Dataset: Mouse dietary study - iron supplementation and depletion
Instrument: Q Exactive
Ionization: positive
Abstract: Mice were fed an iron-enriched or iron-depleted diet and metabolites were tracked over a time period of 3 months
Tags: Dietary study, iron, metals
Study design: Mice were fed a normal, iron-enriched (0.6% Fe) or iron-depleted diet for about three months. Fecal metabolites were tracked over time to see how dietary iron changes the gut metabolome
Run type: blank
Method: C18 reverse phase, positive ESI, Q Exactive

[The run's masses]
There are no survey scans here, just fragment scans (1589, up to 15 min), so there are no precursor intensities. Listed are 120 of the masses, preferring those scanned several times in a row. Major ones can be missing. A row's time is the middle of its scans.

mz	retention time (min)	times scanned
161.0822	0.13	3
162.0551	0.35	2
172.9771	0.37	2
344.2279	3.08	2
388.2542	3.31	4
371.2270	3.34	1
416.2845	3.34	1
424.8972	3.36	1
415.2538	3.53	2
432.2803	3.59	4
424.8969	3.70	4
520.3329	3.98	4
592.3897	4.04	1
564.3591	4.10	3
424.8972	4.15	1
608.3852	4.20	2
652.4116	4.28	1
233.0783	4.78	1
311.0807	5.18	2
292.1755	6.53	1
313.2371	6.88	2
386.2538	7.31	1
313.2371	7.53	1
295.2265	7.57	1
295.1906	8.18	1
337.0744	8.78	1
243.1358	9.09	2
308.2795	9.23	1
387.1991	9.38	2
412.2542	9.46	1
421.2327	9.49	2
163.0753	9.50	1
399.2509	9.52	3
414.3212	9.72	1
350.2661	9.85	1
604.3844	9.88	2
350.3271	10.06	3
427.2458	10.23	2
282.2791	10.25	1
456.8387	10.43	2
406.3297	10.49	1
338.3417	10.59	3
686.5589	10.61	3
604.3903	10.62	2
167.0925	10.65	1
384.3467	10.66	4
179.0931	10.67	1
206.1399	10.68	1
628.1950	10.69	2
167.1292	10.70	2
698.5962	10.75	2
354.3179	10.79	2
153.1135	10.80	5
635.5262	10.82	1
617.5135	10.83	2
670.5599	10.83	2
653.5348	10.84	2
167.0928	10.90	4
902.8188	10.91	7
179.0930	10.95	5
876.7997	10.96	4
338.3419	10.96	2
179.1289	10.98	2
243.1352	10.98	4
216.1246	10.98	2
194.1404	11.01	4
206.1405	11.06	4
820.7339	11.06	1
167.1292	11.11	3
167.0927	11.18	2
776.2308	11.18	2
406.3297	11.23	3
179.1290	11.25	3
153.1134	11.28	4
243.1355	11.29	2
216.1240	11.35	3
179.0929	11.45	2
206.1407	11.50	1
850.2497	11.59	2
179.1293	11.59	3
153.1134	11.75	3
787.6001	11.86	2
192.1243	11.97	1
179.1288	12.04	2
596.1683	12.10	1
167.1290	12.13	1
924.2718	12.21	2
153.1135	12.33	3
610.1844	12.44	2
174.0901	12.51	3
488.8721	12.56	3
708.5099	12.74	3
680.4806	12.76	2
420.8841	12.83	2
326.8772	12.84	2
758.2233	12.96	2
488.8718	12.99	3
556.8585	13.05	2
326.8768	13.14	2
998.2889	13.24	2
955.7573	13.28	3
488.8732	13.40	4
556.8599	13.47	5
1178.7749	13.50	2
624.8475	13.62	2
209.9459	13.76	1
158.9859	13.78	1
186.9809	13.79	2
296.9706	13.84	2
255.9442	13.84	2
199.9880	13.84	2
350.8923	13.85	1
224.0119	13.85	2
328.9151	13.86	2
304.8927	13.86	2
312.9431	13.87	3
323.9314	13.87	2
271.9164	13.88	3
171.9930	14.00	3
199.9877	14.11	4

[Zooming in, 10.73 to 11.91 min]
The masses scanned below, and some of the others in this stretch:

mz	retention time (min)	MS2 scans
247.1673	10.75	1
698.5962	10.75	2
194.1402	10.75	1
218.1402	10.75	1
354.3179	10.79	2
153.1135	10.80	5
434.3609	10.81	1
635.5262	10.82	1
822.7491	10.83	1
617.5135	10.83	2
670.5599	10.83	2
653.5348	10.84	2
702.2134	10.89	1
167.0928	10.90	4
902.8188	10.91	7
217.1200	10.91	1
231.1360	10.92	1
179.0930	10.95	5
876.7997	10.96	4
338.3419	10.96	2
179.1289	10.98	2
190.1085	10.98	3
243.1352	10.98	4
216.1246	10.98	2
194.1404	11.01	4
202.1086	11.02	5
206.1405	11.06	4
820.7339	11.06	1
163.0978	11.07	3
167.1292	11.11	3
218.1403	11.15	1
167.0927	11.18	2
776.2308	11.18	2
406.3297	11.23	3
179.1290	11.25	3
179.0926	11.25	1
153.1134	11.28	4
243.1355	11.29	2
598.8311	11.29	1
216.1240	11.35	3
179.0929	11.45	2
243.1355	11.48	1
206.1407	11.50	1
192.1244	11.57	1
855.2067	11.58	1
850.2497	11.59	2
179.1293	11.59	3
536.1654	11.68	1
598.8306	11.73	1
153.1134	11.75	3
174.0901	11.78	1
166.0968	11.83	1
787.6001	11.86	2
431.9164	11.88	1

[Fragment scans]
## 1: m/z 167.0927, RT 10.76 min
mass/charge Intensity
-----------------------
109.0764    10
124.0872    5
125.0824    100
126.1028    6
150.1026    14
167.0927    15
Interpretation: Ion C7H11N4O+, likely [M+H]+ of C7H10N4O; structure open.
Chance of each structure for C7H10N4O [M+H]+: CC(=O)Nc1nc(C)nc(C)n1 (in silico) 6%; CC(=O)Nc1nnc(C)c(C)n1 (in silico) 5%; N-[6-(methylamino)pyrimidin-4-yl]acetamide, CNc1cc(NC(C)=O)ncn1 4%; none of these 85%
Peak assignments: 167.0927 C7H11N4O+ precursor; 125.0824 C5H9N4+ (loss of C2H2O); 124.0872 C6H10N3+ (loss of HNCO); 109.0764 C6H9N2+ (loss of CH2N2O)

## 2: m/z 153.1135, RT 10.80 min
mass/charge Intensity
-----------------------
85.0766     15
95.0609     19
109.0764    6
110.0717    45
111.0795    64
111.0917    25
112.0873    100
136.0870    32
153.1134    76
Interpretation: Ion formula C7H13N4+; adduct and structure open.
Peak assignments: 153.1134 C7H13N4+ precursor; 136.0870 C7H10N3+ (loss of NH3); 112.0873 C5H10N3+ (loss of C2H3N); 111.0917 C6H11N2+ (loss of CH2N2); 110.0717 C5H8N3+ (loss of C2H5N); 109.0764 C6H9N2+ (loss of CH4N2); 95.0609 C5H7N2+ (loss of C2H6N2); 85.0766 C4H9N2+ (loss of C3H4N2)

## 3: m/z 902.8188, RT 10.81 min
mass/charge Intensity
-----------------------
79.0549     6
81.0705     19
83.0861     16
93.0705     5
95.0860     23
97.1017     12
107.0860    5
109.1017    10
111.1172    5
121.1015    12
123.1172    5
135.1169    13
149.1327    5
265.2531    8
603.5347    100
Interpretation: Level 3: TG 54:3 | C57H104O6 | [M+NH4]+. Sum composition; the individual chains are not resolved.
Peak assignments: 603.5347 C39H71O4+; 265.2531 C18H33O+; 149.1327 C11H17+; 135.1169 C10H15+; 123.1172 C9H15+; 121.1015 C9H13+; 111.1172 C8H15+; 109.1017 C8H13+; 107.0860 C8H11+; 97.1017 C7H13+; 95.0860 C7H11+; 93.0705 C7H9+; 83.0861 C6H11+; 81.0705 C6H9+; 79.0549 C6H7+

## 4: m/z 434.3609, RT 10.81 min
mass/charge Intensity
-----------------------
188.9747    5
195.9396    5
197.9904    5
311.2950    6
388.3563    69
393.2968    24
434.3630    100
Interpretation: Ion formula probably C25H49NNaO3+. Another ion of the same compound would help confirm this.
Peak assignments: 434.3630 C25H49NNaO3+ precursor; 388.3563 C24H47NNaO+ (loss of CH2O2); 311.2950 C20H39O2+

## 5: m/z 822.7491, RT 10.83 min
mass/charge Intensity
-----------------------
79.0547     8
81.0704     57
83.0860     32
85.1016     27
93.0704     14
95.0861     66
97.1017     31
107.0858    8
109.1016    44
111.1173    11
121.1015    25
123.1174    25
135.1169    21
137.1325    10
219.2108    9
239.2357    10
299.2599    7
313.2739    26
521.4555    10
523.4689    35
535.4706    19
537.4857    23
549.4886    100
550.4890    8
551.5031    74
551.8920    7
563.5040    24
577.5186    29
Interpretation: Ion C51H100NO6+, likely [M+NH4]+ of C51H96O6; structure open.
Peak assignments: 563.5040 C36H67O4+; 551.5031 C35H67O4+; 549.4886 C35H65O4+; 313.2739 C19H37O3+; 299.2599 C18H35O3+; 219.2108 C16H27+; 137.1325 C10H17+; 135.1169 C10H15+; 123.1174 C9H15+; 121.1015 C9H13+; 111.1173 C8H15+; 109.1016 C8H13+; 107.0858 C8H11+; 97.1017 C7H13+; 95.0861 C7H11+; 93.0704 C7H9+; 85.1016 C6H13+; 83.0860 C6H11+; 81.0704 C6H9+; 79.0547 C6H7+

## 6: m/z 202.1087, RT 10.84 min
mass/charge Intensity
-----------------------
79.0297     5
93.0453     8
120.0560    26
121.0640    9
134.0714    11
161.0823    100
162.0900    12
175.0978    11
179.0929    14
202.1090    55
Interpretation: Ion formula C10H12N5+; adduct and structure open.
Peak assignments: 202.1090 C10H12N5+ precursor; 175.0978 C9H11N4+ (loss of HCN); 162.0900 C8H10N4+•; 161.0823 C8H9N4+ (loss of C2H3N); 134.0714 C7H8N3+ (loss of C3H4N2); 120.0560 C6H6N3+ (loss of C4H6N2); 93.0453 C5H5N2+; 79.0297 C4H3N2+

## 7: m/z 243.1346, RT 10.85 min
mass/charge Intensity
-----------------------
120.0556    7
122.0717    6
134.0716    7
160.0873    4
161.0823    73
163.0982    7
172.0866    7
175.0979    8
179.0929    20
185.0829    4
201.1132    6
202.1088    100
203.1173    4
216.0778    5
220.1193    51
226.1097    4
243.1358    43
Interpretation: Ion formula C12H15N6+; adduct and structure open. Another ion of the same compound would help confirm this.
Peak assignments: 243.1358 C12H15N6+ precursor; 226.1097 C12H12N5+ (loss of NH3); 202.1088 C10H12N5+ (loss of C2H3N); 185.0829 C10H9N4+ (loss of C2H6N2); 175.0979 C9H11N4+ (loss of C3H4N2); 163.0982 C8H11N4+ (loss of C4H4N2); 161.0823 C8H9N4+ (loss of C4H6N2); 160.0873 C9H10N3+ (loss of C3H5N3); 134.0716 C7H8N3+; 122.0717 C6H8N3+; 120.0556 C6H6N3+

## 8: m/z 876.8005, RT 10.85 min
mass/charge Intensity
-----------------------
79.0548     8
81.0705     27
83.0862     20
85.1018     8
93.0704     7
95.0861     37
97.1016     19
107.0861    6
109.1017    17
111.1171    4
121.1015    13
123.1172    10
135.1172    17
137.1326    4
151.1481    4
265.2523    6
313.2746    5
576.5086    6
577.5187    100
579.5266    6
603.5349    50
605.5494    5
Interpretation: triacylglycerol; TG 52:2; C55H102O6; [M+NH4]+. Only the total of carbons and double bonds is known.
Peak assignments: 603.5349 C39H71O4+; 577.5187 C37H69O4+; 313.2746 C19H37O3+; 151.1481 C11H19+; 137.1326 C10H17+; 135.1172 C10H15+; 123.1172 C9H15+; 121.1015 C9H13+; 111.1171 C8H15+; 109.1017 C8H13+; 107.0861 C8H11+; 97.1016 C7H13+; 95.0861 C7H11+; 93.0704 C7H9+; 85.1018 C6H13+; 83.0862 C6H11+; 81.0705 C6H9+; 79.0548 C6H7+

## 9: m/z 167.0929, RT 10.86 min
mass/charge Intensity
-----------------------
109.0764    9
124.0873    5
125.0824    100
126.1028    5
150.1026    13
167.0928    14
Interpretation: Ion C7H11N4O+, likely [M+H]+ of C7H10N4O; structure open.
Chance of each structure for C7H10N4O [M+H]+: CC(=O)Nc1nc(C)nc(C)n1 (in silico) 6%; CC(=O)Nc1nnc(C)c(C)n1 (in silico) 5%; N-[6-(methylamino)pyrimidin-4-yl]acetamide, CNc1cc(NC(C)=O)ncn1 4%; none of these 85%
Peak assignments: 167.0928 C7H11N4O+ precursor; 125.0824 C5H9N4+ (loss of C2H2O); 124.0873 C6H10N3+ (loss of HNCO); 109.0764 C6H9N2+ (loss of CH2N2O)

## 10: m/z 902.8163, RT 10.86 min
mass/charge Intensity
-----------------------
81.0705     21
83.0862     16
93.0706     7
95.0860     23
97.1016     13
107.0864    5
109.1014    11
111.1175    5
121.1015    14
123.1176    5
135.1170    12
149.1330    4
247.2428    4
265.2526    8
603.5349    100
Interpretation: Level 3: TG 54:3 | C57H104O6 | [M+NH4]+.
Peak assignments: 603.5349 C39H71O4+; 265.2526 C18H33O+; 247.2428 C18H31+; 149.1330 C11H17+; 135.1170 C10H15+; 123.1176 C9H15+; 121.1015 C9H13+; 111.1175 C8H15+; 109.1014 C8H13+; 107.0864 C8H11+; 97.1016 C7H13+; 95.0860 C7H11+; 93.0706 C7H9+; 83.0862 C6H11+; 81.0705 C6H9+

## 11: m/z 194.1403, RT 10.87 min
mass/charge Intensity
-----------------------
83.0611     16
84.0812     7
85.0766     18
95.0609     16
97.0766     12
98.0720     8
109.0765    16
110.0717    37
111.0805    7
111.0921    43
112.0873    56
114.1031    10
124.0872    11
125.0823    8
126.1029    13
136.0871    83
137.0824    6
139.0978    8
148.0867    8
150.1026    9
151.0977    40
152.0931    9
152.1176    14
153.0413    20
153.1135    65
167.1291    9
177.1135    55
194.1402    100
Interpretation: Ion formula C9H16N5+; adduct and structure open.
Peak assignments: 194.1402 C9H16N5+ precursor; 167.1291 C8H15N4+ (loss of HCN); 153.1135 C7H13N4+ (loss of C2H3N); 152.0931 C6H10N5+ (loss of C3H6); 151.0977 C7H11N4+ (loss of C2H5N); 150.1026 C8H12N3+ (loss of CH4N2); 148.0867 C8H10N3+ (loss of CH6N2); 139.0978 C6H11N4+ (loss of C3H5N); 137.0824 C6H9N4+ (loss of C3H7N); 136.0871 C7H10N3+ (loss of C2H6N2); 126.1029 C6H12N3+ (loss of C3H4N2); 125.0823 C5H9N4+ (loss of C4H7N); 124.0872 C6H10N3+ (loss of C3H6N2); 114.1031 C5H12N3+ (loss of C4H4N2); 112.0873 C5H10N3+ (loss of C4H6N2); 111.0921 C6H11N2+ (loss of C3H5N3); 110.0717 C5H8N3+ (loss of C4H8N2); 109.0765 C6H9N2+ (loss of C3H7N3); 98.0720 C4H8N3+ (loss of C5H8N2); 97.0766 C5H9N2+ (loss of C4H7N3); 95.0609 C5H7N2+ (loss of C4H9N3); 85.0766 C4H9N2+; 84.0812 C5H10N+; 83.0611 C4H7N2+

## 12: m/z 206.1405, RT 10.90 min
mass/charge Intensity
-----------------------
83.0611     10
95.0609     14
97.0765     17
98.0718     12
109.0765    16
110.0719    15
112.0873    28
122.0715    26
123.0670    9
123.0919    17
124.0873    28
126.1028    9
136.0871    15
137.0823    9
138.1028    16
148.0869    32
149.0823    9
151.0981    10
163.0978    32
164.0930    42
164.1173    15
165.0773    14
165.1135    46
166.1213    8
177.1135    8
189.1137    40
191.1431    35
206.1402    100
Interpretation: Ion formula C10H16N5+; adduct and structure open.
Peak assignments: 206.1402 C10H16N5+ precursor; 189.1137 C10H13N4+ (loss of NH3); 166.1213 C8H14N4+•; 165.1135 C8H13N4+ (loss of C2H3N); 164.0930 C7H10N5+ (loss of C3H6); 163.0978 C8H11N4+ (loss of C2H5N); 151.0981 C7H11N4+ (loss of C3H5N); 149.0823 C7H9N4+ (loss of C3H7N); 148.0869 C8H10N3+ (loss of C2H6N2); 138.1028 C7H12N3+ (loss of C3H4N2); 137.0823 C6H9N4+ (loss of C4H7N); 136.0871 C7H10N3+ (loss of C3H6N2); 126.1028 C6H12N3+ (loss of C4H4N2); 124.0873 C6H10N3+ (loss of C4H6N2); 123.0919 C7H11N2+ (loss of C3H5N3); 123.0670 C5H7N4+ (loss of C5H9N); 122.0715 C6H8N3+ (loss of C4H8N2); 112.0873 C5H10N3+ (loss of C5H6N2); 110.0719 C5H8N3+ (loss of C5H8N2); 109.0765 C6H9N2+ (loss of C4H7N3); 98.0718 C4H8N3+; 97.0765 C5H9N2+; 95.0609 C5H7N2+; 83.0611 C4H7N2+

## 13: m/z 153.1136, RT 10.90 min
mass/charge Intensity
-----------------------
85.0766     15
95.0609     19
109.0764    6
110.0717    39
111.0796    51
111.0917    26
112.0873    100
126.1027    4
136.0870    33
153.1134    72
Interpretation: Ion formula C7H13N4+; adduct and structure open.
Peak assignments: 153.1134 C7H13N4+ precursor; 136.0870 C7H10N3+ (loss of NH3); 126.1027 C6H12N3+ (loss of HCN); 112.0873 C5H10N3+ (loss of C2H3N); 111.0917 C6H11N2+ (loss of CH2N2); 110.0717 C5H8N3+ (loss of C2H5N); 109.0764 C6H9N2+ (loss of CH4N2); 95.0609 C5H7N2+ (loss of C2H6N2); 85.0766 C4H9N2+ (loss of C3H4N2)

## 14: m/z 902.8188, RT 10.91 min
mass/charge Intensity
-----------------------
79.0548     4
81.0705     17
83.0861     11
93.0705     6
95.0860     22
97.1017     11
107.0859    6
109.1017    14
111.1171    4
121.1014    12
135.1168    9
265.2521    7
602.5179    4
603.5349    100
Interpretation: Lipid: TG 54:3 (C57H104O6, [M+NH4]+). Sum composition; the individual chains are not resolved.
Peak assignments: 603.5349 C39H71O4+; 602.5179 C38H68NO4+; 135.1168 C10H15+; 121.1014 C9H13+; 111.1171 C8H15+; 109.1017 C8H13+; 107.0859 C8H11+; 97.1017 C7H13+; 95.0860 C7H11+; 93.0705 C7H9+; 83.0861 C6H11+; 81.0705 C6H9+; 79.0548 C6H7+

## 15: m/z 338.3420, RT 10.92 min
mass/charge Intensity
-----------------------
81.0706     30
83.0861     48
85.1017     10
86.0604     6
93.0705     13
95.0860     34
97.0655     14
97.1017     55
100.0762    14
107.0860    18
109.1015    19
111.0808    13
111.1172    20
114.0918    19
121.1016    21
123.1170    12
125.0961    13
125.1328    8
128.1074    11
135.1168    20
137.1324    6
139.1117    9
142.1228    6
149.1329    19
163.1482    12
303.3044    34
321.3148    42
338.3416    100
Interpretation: Ion C22H44NO+, likely [M+H]+ of C22H43NO; structure open.
Peak assignments: 338.3416 C22H44NO+ precursor; 163.1482 C12H19+; 149.1329 C11H17+; 142.1228 C8H16NO+; 139.1117 C9H15O+; 137.1324 C10H17+; 135.1168 C10H15+; 128.1074 C7H14NO+; 125.1328 C9H17+; 125.0961 C8H13O+; 123.1170 C9H15+; 121.1016 C9H13+; 114.0918 C6H12NO+; 111.1172 C8H15+; 111.0808 C7H11O+; 109.1015 C8H13+; 107.0860 C8H11+; 100.0762 C5H10NO+; 97.1017 C7H13+; 97.0655 C6H9O+; 95.0860 C7H11+; 93.0705 C7H9+; 86.0604 C4H8NO+; 85.1017 C6H13+; 83.0861 C6H11+; 81.0706 C6H9+

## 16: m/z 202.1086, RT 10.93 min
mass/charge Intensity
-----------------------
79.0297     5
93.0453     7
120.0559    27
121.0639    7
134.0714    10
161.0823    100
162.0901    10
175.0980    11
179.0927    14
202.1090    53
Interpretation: Ion formula C10H12N5+; adduct and structure open.
Peak assignments: 202.1090 C10H12N5+ precursor; 175.0980 C9H11N4+ (loss of HCN); 161.0823 C8H9N4+ (loss of C2H3N); 134.0714 C7H8N3+ (loss of C3H4N2); 120.0559 C6H6N3+ (loss of C4H6N2); 93.0453 C5H5N2+; 79.0297 C4H3N2+

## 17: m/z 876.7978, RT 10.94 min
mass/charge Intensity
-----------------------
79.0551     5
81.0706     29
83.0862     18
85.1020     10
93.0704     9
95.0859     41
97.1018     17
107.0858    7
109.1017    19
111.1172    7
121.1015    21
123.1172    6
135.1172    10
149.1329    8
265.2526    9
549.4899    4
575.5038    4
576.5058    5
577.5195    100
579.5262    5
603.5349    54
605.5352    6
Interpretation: Lipid: TG 52:2 (C55H102O6, [M+NH4]+). Sum composition; the individual chains are not resolved.
Peak assignments: 603.5349 C39H71O4+; 577.5195 C37H69O4+; 575.5038 C37H67O4+; 549.4899 C35H65O4+; 265.2526 C18H33O+; 149.1329 C11H17+; 135.1172 C10H15+; 123.1172 C9H15+; 121.1015 C9H13+; 111.1172 C8H15+; 109.1017 C8H13+; 107.0858 C8H11+; 97.1018 C7H13+; 95.0859 C7H11+; 93.0704 C7H9+; 85.1020 C6H13+; 83.0862 C6H11+; 81.0706 C6H9+; 79.0551 C6H7+

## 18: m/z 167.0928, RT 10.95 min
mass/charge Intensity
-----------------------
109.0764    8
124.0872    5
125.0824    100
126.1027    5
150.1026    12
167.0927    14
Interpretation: Ion C7H11N4O+, likely [M+H]+ of C7H10N4O; structure open. Likely class: Organonitrogen compounds.
Chance of each structure for C7H10N4O [M+H]+: CC(=O)Nc1nc(C)nc(C)n1 (in silico) 6%; CC(=O)Nc1nnc(C)c(C)n1 (in silico) 5%; N-[6-(methylamino)pyrimidin-4-yl]acetamide, CNc1cc(NC(C)=O)ncn1 4%; none of these 85%
Peak assignments: 167.0927 C7H11N4O+ precursor; 125.0824 C5H9N4+ (loss of C2H2O); 124.0872 C6H10N3+ (loss of HNCO); 109.0764 C6H9N2+ (loss of CH2N2O)

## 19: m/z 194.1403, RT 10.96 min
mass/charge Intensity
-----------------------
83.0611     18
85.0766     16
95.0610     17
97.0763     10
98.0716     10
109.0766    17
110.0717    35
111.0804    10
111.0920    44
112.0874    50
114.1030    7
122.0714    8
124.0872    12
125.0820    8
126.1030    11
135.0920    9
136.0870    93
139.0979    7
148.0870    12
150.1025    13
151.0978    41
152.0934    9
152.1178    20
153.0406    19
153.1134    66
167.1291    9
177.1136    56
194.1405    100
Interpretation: Ion formula C9H16N5+; adduct and structure open.
Peak assignments: 194.1405 C9H16N5+ precursor; 167.1291 C8H15N4+ (loss of HCN); 153.1134 C7H13N4+ (loss of C2H3N); 152.0934 C6H10N5+ (loss of C3H6); 151.0978 C7H11N4+ (loss of C2H5N); 150.1025 C8H12N3+ (loss of CH4N2); 148.0870 C8H10N3+ (loss of CH6N2); 139.0979 C6H11N4+ (loss of C3H5N); 136.0870 C7H10N3+ (loss of C2H6N2); 135.0920 C8H11N2+ (loss of CH5N3); 126.1030 C6H12N3+ (loss of C3H4N2); 125.0820 C5H9N4+ (loss of C4H7N); 124.0872 C6H10N3+ (loss of C3H6N2); 122.0714 C6H8N3+ (loss of C3H8N2); 114.1030 C5H12N3+ (loss of C4H4N2); 112.0874 C5H10N3+ (loss of C4H6N2); 111.0920 C6H11N2+ (loss of C3H5N3); 110.0717 C5H8N3+ (loss of C4H8N2); 109.0766 C6H9N2+ (loss of C3H7N3); 98.0716 C4H8N3+ (loss of C5H8N2); 97.0763 C5H9N2+ (loss of C4H7N3); 95.0610 C5H7N2+ (loss of C4H9N3); 85.0766 C4H9N2+; 83.0611 C4H7N2+

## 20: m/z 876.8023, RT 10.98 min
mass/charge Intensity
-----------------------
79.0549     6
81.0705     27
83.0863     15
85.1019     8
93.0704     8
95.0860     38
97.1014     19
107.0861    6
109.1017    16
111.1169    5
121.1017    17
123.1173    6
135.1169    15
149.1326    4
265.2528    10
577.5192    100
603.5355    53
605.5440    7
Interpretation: Lipid: TG 52:2 (C55H102O6, [M+NH4]+). Sum composition; the individual chains are not resolved.
Peak assignments: 603.5355 C39H71O4+; 577.5192 C37H69O4+; 265.2528 C18H33O+; 149.1326 C11H17+; 135.1169 C10H15+; 123.1173 C9H15+; 121.1017 C9H13+; 111.1169 C8H15+; 109.1017 C8H13+; 107.0861 C8H11+; 97.1014 C7H13+; 95.0860 C7H11+; 93.0704 C7H9+; 85.1019 C6H13+; 83.0863 C6H11+; 81.0705 C6H9+; 79.0549 C6H7+

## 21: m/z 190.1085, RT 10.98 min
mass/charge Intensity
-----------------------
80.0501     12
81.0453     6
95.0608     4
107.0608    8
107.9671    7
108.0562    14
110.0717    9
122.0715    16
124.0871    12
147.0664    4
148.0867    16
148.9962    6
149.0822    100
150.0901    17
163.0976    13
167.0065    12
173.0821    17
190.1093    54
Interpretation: Ion formula C9H12N5+; adduct and structure open.
Peak assignments: 190.1093 C9H12N5+ precursor; 173.0821 C9H9N4+ (loss of NH3); 163.0976 C8H11N4+ (loss of HCN); 150.0901 C7H10N4+•; 149.0822 C7H9N4+ (loss of C2H3N); 148.0867 C8H10N3+ (loss of CH2N2); 147.0664 C7H7N4+ (loss of C2H5N); 124.0871 C6H10N3+ (loss of C3H2N2); 122.0715 C6H8N3+ (loss of C3H4N2); 110.0717 C5H8N3+ (loss of C4H4N2); 108.0562 C5H6N3+ (loss of C4H6N2); 107.0608 C6H7N2+ (loss of C3H5N3); 95.0608 C5H7N2+ (loss of C4H5N3); 81.0453 C4H5N2+; 80.0501 C5H6N+

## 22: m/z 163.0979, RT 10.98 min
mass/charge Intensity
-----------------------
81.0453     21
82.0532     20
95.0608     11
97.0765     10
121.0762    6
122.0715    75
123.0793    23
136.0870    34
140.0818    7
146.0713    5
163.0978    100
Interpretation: Ion formula C8H11N4+; adduct and structure open.
Peak assignments: 163.0978 C8H11N4+ precursor; 146.0713 C8H8N3+ (loss of NH3); 136.0870 C7H10N3+ (loss of HCN); 123.0793 C6H9N3+•; 122.0715 C6H8N3+ (loss of C2H3N); 121.0762 C7H9N2+ (loss of CH2N2); 97.0765 C5H9N2+ (loss of C3H2N2); 95.0608 C5H7N2+ (loss of C3H4N2); 81.0453 C4H5N2+ (loss of C4H6N2)

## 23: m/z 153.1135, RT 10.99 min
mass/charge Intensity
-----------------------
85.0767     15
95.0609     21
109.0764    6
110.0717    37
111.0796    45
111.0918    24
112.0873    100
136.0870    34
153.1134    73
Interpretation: Ion formula C7H13N4+; adduct and structure open.
Peak assignments: 153.1134 C7H13N4+ precursor; 136.0870 C7H10N3+ (loss of NH3); 112.0873 C5H10N3+ (loss of C2H3N); 111.0918 C6H11N2+ (loss of CH2N2); 110.0717 C5H8N3+ (loss of C2H5N); 109.0764 C6H9N2+ (loss of CH4N2); 95.0609 C5H7N2+ (loss of C2H6N2); 85.0767 C4H9N2+ (loss of C3H4N2)

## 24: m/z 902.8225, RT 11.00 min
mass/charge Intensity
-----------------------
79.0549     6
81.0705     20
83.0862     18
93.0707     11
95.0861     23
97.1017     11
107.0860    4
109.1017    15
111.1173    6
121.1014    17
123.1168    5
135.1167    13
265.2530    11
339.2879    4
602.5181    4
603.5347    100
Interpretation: Ion formula probably C57H108NO6+.
Peak assignments: 603.5347 C39H71O4+; 602.5181 C38H68NO4+; 265.2530 C18H33O+; 135.1167 C10H15+; 123.1168 C9H15+; 121.1014 C9H13+; 111.1173 C8H15+; 109.1017 C8H13+; 107.0860 C8H11+; 97.1017 C7H13+; 95.0861 C7H11+; 93.0707 C7H9+; 83.0862 C6H11+; 81.0705 C6H9+; 79.0549 C6H7+

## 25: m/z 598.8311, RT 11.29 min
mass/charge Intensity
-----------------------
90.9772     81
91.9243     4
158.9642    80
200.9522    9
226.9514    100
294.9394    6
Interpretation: Likely inorganic or metal-containing ion.

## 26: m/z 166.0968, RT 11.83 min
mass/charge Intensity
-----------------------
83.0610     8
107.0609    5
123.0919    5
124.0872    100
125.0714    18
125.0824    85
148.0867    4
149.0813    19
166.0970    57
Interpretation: Ion C8H12N3O+, likely [M+H]+ of C8H11N3O; structure open.
Chance of each structure for C8H11N3O [M+H]+: N-(2,5-dimethylpyrimidin-4-yl)acetamide, CC(=O)Nc1nc(C)ncc1C (in silico) 9%; CC(=O)Nc1cnc(C)nc1C (in silico) 4%; CC(=O)Nc1nc(C)cnc1C (in silico) 4%; none of these 83%
Peak assignments: 166.0970 C8H12N3O+ precursor; 148.0867 C8H10N3+ (loss of H2O); 125.0714 C6H9N2O+ (loss of C2H3N); 124.0872 C6H10N3+ (loss of C2H2O); 123.0919 C7H11N2+ (loss of HNCO); 107.0609 C6H7N2+ (loss of C2H5NO); 83.0610 C4H7N2+ (loss of C4H5NO)

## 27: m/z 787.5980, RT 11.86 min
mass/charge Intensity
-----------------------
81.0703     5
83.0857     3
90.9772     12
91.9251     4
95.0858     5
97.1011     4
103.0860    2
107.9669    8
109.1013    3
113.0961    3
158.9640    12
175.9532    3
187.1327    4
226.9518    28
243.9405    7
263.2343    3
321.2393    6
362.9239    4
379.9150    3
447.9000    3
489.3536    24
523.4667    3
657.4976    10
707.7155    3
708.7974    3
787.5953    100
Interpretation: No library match. No formula scored well. Small ions: 109.1013 C8H13+, 97.1011 C7H13+, 95.0858 C7H11+, 83.0857 C6H11+, 81.0703 C6H9+.

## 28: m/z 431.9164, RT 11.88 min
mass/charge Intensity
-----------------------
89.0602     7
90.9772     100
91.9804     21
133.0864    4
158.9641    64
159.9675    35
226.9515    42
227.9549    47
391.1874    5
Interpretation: Likely inorganic or metal-containing ion.

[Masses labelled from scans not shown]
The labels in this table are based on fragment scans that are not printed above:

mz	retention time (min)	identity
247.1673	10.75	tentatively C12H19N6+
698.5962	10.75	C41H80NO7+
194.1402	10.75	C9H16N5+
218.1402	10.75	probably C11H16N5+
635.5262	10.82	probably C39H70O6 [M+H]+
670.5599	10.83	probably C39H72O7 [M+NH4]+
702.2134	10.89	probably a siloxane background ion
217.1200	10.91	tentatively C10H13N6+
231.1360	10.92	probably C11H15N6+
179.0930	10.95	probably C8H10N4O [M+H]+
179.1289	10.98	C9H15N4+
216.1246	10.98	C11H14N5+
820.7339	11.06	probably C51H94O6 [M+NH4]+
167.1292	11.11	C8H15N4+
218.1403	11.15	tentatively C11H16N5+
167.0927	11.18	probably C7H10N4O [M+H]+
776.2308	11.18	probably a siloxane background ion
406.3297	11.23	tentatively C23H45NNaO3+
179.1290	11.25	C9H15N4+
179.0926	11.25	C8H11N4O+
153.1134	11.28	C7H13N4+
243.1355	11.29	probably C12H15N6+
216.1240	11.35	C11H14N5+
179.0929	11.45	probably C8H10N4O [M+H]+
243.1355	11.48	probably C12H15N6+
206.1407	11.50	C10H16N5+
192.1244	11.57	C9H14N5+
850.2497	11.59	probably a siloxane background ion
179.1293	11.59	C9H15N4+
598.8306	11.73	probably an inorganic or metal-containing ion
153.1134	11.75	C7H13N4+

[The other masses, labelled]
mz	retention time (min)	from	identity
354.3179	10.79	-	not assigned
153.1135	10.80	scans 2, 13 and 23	C7H13N4+
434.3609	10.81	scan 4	tentatively C25H49NNaO3+
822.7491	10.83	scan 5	probably C51H96O6 [M+NH4]+
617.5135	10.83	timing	probably [M+H-2H2O]+ of the molecule that gives 670.5599 (C39H72O7)
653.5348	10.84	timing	probably [M+H]+ of the molecule that gives 670.5599 (C39H72O7)
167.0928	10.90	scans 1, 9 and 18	probably C7H10N4O [M+H]+
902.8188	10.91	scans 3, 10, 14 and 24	TG 54:3, C57H104O6 [M+NH4]+
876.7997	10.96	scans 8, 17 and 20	TG 52:2, C55H102O6 [M+NH4]+
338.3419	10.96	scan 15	probably C22H43NO [M+H]+
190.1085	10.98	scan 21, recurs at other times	C9H12N5+ (perhaps background, or a peak's tail)
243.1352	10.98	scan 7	probably C12H15N6+
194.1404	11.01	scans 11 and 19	C9H16N5+
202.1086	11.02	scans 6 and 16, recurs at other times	C10H12N5+ (perhaps background, or a peak's tail)
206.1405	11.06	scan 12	C10H16N5+
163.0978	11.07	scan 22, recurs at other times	C8H11N4+ (perhaps background, or a peak's tail)
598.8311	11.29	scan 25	probably an inorganic or metal-containing ion
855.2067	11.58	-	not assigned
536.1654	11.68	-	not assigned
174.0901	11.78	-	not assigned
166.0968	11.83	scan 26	probably C8H11N3O [M+H]+
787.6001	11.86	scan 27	not assigned
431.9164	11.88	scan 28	probably an inorganic or metal-containing ion

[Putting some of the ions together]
- At 10.83 min, 3 masses probably come from one molecule, C39H72O7: 670.5599 [M+NH4]+, 653.5348 [M+H]+ and 617.5135 [M+H-2H2O]+.